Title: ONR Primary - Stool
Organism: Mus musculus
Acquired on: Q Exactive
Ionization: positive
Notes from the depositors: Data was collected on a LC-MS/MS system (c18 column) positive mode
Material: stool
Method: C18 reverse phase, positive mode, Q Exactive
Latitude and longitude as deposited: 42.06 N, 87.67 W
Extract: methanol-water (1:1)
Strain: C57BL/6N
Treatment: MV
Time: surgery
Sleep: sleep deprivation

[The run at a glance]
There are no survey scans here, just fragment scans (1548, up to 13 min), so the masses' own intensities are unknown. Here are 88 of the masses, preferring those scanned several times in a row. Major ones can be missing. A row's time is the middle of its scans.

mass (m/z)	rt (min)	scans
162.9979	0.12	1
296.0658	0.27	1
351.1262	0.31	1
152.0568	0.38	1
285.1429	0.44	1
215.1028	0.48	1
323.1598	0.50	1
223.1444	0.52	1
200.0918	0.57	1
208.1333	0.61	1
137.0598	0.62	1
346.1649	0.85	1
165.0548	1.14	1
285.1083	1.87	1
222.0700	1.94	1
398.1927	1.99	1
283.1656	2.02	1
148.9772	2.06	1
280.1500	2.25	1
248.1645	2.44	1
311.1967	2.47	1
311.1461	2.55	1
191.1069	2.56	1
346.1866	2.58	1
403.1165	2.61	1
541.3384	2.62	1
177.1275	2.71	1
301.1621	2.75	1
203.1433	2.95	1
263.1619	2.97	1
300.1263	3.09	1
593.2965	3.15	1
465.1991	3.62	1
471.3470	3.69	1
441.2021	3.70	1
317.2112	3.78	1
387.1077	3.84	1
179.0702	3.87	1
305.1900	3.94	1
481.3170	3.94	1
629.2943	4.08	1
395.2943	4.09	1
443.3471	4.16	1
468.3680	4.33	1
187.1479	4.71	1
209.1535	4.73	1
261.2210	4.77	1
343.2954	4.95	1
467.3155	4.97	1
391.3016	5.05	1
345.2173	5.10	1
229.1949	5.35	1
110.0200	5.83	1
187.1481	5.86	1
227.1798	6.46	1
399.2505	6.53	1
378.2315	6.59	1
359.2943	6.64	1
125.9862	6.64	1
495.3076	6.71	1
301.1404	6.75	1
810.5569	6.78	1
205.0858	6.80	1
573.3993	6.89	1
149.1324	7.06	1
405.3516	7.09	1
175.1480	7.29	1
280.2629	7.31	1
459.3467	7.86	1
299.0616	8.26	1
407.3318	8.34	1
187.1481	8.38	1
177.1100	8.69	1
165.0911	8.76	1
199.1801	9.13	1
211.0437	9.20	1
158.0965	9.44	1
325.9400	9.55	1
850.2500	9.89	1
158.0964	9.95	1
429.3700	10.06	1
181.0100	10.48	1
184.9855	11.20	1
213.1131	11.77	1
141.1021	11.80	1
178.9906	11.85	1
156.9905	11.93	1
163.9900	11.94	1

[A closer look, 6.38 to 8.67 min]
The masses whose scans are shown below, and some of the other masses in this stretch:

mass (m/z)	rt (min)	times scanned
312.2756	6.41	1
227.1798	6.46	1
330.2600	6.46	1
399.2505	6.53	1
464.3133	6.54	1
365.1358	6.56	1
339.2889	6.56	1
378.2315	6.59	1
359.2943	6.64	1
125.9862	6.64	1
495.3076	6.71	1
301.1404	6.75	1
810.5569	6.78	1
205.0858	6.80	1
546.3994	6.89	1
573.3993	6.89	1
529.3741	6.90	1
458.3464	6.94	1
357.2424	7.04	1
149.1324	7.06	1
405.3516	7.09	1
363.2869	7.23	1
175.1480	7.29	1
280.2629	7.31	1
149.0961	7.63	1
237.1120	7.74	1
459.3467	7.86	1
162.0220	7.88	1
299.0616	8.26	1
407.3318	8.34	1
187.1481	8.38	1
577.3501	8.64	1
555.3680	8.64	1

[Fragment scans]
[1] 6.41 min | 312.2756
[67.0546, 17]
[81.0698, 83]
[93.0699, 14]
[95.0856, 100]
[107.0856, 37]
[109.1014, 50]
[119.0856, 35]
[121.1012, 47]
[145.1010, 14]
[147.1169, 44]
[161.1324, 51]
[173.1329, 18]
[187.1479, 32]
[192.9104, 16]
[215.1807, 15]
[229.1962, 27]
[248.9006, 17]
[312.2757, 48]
Fragments with one fitting formula: 109.1014 C8H13+, 107.0856 C8H11+, 95.0856 C7H11+, 93.0699 C7H9+, 81.0698 C6H9+, 67.0546 C5H7+. No confident formula. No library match.

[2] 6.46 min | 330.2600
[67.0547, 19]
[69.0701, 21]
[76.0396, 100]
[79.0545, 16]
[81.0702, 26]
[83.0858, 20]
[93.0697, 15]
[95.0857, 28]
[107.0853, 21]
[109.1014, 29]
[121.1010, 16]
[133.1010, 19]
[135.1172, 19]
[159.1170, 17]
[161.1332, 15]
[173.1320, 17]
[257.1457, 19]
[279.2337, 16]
Fragments with one fitting formula: 121.1010 C9H13+, 109.1014 C8H13+, 107.0853 C8H11+, 95.0857 C7H11+, 93.0697 C7H9+, 83.0858 C6H11+, 81.0702 C6H9+, 79.0545 C6H7+, 76.0396 C2H6NO2+, 69.0701 C5H9+, 67.0547 C5H7+. No confident formula. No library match.

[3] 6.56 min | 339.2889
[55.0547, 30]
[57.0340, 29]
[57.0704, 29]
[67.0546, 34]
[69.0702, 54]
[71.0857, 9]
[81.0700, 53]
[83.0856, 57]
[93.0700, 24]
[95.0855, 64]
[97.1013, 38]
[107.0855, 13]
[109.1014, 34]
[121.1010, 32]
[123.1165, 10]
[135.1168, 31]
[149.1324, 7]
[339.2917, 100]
C21H40O4, seen as [M+H-H2O]+: MG 18:1. Double-bond position and branching are not determined. Compound class: monoacylglycerol.
Annotated peaks: 339.2917 C21H39O3+ precursor; 149.1324 C11H17+; 135.1168 C10H15+; 123.1165 C9H15+; 121.1010 C9H13+; 109.1014 C8H13+; 107.0855 C8H11+; 97.1013 C7H13+; 95.0855 C7H11+; 93.0700 C7H9+; 83.0856 C6H11+; 81.0700 C6H9+; 71.0857 C5H11+; 69.0702 C5H9+; 67.0546 C5H7+; 57.0704 C4H9+; 57.0340 C3H5O+; 55.0547 C4H7+

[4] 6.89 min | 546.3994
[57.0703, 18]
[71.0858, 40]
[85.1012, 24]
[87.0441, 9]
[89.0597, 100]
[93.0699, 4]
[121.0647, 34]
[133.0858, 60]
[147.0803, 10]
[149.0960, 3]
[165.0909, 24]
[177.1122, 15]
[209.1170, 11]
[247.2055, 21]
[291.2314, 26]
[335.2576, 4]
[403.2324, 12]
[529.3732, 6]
Tentatively CCCCCCCCCc1ccc(OCCOCCOCCOCCOCCOCCOCCO)cc1 or a related isomer (C29H52O8, [M+NH4]+). Confidence 0.52. Likely class: Benzene and substituted derivatives.
Annotated peaks: 529.3732 C29H53O8+ loss of NH3; 403.2324 C20H35O8+; 291.2314 C19H31O2+; 247.2055 C17H27O+; 209.1170 C12H17O3+; 165.0909 C10H13O2+; 147.0803 C10H11O+; 121.0647 C8H9O+; 93.0699 C7H9+; 87.0441 C4H7O2+; 85.1012 C6H13+; 71.0858 C5H11+; 57.0703 C4H9+
Candidates for C29H52O8 [M+NH4]+, with the chance of each: CCCCCCCCCc1ccc(OCCOCCOCCOCCOCCOCCOCCO)cc1, p=0.22; CCCCCCC(C)(C)c1ccc(OCCOCCOCCOCCOCCOCCOCCO)cc1, p=0.18; not listed, p=0.60

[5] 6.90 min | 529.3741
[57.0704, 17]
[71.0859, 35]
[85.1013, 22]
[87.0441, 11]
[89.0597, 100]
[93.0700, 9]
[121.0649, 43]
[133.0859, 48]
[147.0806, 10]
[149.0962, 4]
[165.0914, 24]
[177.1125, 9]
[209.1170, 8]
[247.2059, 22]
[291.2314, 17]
Comes out with scan 4, and together they fit one molecule, C29H52O8, as [M+NH4]+ there and [M+H]+ here. The ion is then C29H53O8+.
Annotated peaks: 291.2314 C19H31O2+; 247.2059 C17H27O+; 209.1170 C12H17O3+; 165.0914 C10H13O2+; 147.0806 C10H11O+; 121.0649 C8H9O+; 93.0700 C7H9+; 87.0441 C4H7O2+; 85.1013 C6H13+; 71.0859 C5H11+; 57.0704 C4H9+
Candidates for C29H52O8 [M+H]+, with the chance of each: CCCCCCCCCc1ccc(OCCOCCOCCOCCOCCOCCOCCO)cc1, p=0.43; CCCCCCC(C)(C)c1ccc(OCCOCCOCCOCCOCCOCCOCCO)cc1, p=0.05; CCCCCCCCCc1ccccc1OCCOCCOCCOCCOCCOCCOCCO, p=0.03; not listed, p=0.49

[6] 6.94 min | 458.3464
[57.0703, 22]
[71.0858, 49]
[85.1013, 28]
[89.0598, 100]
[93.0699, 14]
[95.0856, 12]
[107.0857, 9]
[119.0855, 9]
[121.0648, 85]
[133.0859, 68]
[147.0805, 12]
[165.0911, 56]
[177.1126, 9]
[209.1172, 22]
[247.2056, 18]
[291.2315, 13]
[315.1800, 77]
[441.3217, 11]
Likely formula C25H44O6 ([M+NH4]+, ion C25H48NO6+). Confidence 0.97.
Annotated peaks: 441.3217 C25H45O6+ loss of NH3; 315.1800 C16H27O6+; 247.2056 C17H27O+; 209.1172 C12H17O3+; 165.0911 C10H13O2+; 147.0805 C10H11O+; 121.0648 C8H9O+; 119.0855 C9H11+; 107.0857 C8H11+; 95.0856 C7H11+; 93.0699 C7H9+; 85.1013 C6H13+; 71.0858 C5H11+; 57.0703 C4H9+
Candidates for C25H44O6 [M+NH4]+, with the chance of each: CCCCCCC(C)(C)c1ccc(OCCOCCOCCOCCOCCO)cc1, p=0.15; CCCCCCCCCc1ccc(OCCOCCOCCOCCOCCO)cc1, p=0.12; not listed, p=0.73

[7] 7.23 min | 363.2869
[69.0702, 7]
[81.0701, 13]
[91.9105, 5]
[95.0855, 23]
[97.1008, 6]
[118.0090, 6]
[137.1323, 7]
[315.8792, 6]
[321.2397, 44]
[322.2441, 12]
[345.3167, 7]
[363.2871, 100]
The ion is C21H40NaO3+. Another ion of the same compound would help confirm this. Confidence 0.96.
Annotated peaks: 363.2871 C21H40NaO3+ precursor; 321.2397 C18H34NaO3+ loss of C3H6; 137.1323 C10H17+; 97.1008 C7H13+; 95.0855 C7H11+; 81.0701 C6H9+; 69.0702 C5H9+

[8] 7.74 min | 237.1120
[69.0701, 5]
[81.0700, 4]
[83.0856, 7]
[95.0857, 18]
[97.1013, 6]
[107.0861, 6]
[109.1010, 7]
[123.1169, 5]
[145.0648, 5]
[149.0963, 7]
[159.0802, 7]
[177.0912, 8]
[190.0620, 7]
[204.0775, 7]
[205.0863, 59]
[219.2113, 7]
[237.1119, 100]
The ion is C13H17O4+. Confidence 0.99.
Annotated peaks: 237.1119 C13H17O4+ precursor; 205.0863 C12H13O3+ loss of CH4O; 204.0775 C12H12O3+•; 190.0620 C11H10O3+•; 177.0912 C11H13O2+ loss of C2H4O2; 159.0802 C11H11O+ loss of C2H6O3; 149.0963 C10H13O+ loss of C3H4O3; 145.0648 C10H9O+ loss of C3H8O3; 123.1169 C9H15+; 109.1010 C8H13+; 107.0861 C8H11+; 97.1013 C7H13+; 95.0857 C7H11+; 83.0856 C6H11+; 81.0700 C6H9+; 69.0701 C5H9+

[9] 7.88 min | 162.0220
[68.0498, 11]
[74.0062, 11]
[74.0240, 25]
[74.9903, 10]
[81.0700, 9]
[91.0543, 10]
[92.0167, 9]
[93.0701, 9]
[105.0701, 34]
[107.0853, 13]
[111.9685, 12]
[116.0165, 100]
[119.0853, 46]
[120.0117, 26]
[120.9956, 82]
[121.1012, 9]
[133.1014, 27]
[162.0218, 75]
The ion is C5H8NO3S+. Confidence 0.99. Likely class: Carboxylic acids and derivatives.
Annotated peaks: 162.0218 C5H8NO3S+ precursor; 120.9956 C3H5O3S+ loss of C2H3N; 120.0117 C3H6NO2S+ loss of C2H2O; 116.0165 C4H6NOS+ loss of CH2O2; 92.0167 C2H6NOS+ loss of C3H2O2; 74.9903 C2H3OS+ loss of C3H5NO2; 74.0240 C2H4NO2+ loss of C3H4OS; 74.0062 C2H4NS+ loss of C3H4O3; 68.0498 C4H6N+ loss of CH2O3S

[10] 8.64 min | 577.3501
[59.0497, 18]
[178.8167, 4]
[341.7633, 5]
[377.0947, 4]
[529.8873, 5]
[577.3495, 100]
The ion is C34H50NaO6+. Another ion of the same compound would help confirm this.

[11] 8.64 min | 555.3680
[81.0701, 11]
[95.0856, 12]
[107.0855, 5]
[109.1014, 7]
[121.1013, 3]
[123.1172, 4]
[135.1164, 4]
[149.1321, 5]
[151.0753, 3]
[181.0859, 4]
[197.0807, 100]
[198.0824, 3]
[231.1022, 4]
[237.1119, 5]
The ion is C34H51O6+. Confidence 0.94.
Annotated peaks: 237.1119 C13H17O4+; 197.0807 C10H13O4+; 149.1321 C11H17+; 135.1164 C10H15+; 109.1014 C8H13+; 107.0855 C8H11+; 95.0856 C7H11+; 81.0701 C6H9+

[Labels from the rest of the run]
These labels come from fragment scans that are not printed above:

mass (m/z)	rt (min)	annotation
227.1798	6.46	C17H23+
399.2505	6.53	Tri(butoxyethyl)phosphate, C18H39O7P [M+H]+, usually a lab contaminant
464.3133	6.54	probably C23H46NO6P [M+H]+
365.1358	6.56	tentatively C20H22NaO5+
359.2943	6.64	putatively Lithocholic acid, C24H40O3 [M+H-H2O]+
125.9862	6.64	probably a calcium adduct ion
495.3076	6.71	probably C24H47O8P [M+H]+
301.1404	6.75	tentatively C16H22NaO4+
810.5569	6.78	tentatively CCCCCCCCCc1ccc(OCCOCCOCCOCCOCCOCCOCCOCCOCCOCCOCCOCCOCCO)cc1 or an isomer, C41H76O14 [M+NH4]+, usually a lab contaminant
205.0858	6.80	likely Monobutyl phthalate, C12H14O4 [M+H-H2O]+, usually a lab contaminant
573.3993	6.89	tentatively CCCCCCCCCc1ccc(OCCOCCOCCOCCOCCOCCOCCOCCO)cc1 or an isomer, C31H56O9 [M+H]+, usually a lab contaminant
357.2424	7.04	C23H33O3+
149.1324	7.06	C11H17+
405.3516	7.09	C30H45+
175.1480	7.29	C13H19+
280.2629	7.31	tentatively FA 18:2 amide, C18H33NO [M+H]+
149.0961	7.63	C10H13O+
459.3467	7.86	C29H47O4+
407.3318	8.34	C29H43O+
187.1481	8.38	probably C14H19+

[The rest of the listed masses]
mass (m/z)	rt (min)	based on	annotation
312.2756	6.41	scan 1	unlabelled
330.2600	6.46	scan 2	unlabelled
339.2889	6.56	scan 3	putatively MG 18:1, C21H40O4 [M+H-H2O]+
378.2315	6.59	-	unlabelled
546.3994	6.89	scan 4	tentatively CCCCCCCCCc1ccc(OCCOCCOCCOCCOCCOCCOCCO)cc1 or an isomer, C29H52O8 [M+NH4]+, usually a lab contaminant
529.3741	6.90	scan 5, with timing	probably [M+H]+ of the molecule that gives 546.3994 (tentatively CCCCCCCCCc1ccc(OCCOCCOCCOCCOCCOCCOCCO)cc1 or an isomer), usually a lab contaminant
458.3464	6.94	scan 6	probably C25H44O6 [M+NH4]+, in a PEG-type series, so probably a contaminant
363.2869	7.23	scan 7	probably C21H40NaO3+
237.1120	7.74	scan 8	C13H17O4+
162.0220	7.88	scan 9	C5H8NO3S+
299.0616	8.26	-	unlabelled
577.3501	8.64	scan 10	probably C34H50NaO6+
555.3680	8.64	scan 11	C34H51O6+

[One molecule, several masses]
- At 6.89 min, 2 masses probably come from one molecule, tentatively CCCCCCCCCc1ccc(OCCOCCOCCOCCOCCOCCOCCO)cc1 or an isomer (C29H52O8), usually a lab contaminant: 546.3994 [M+NH4]+ and 529.3741 [M+H]+.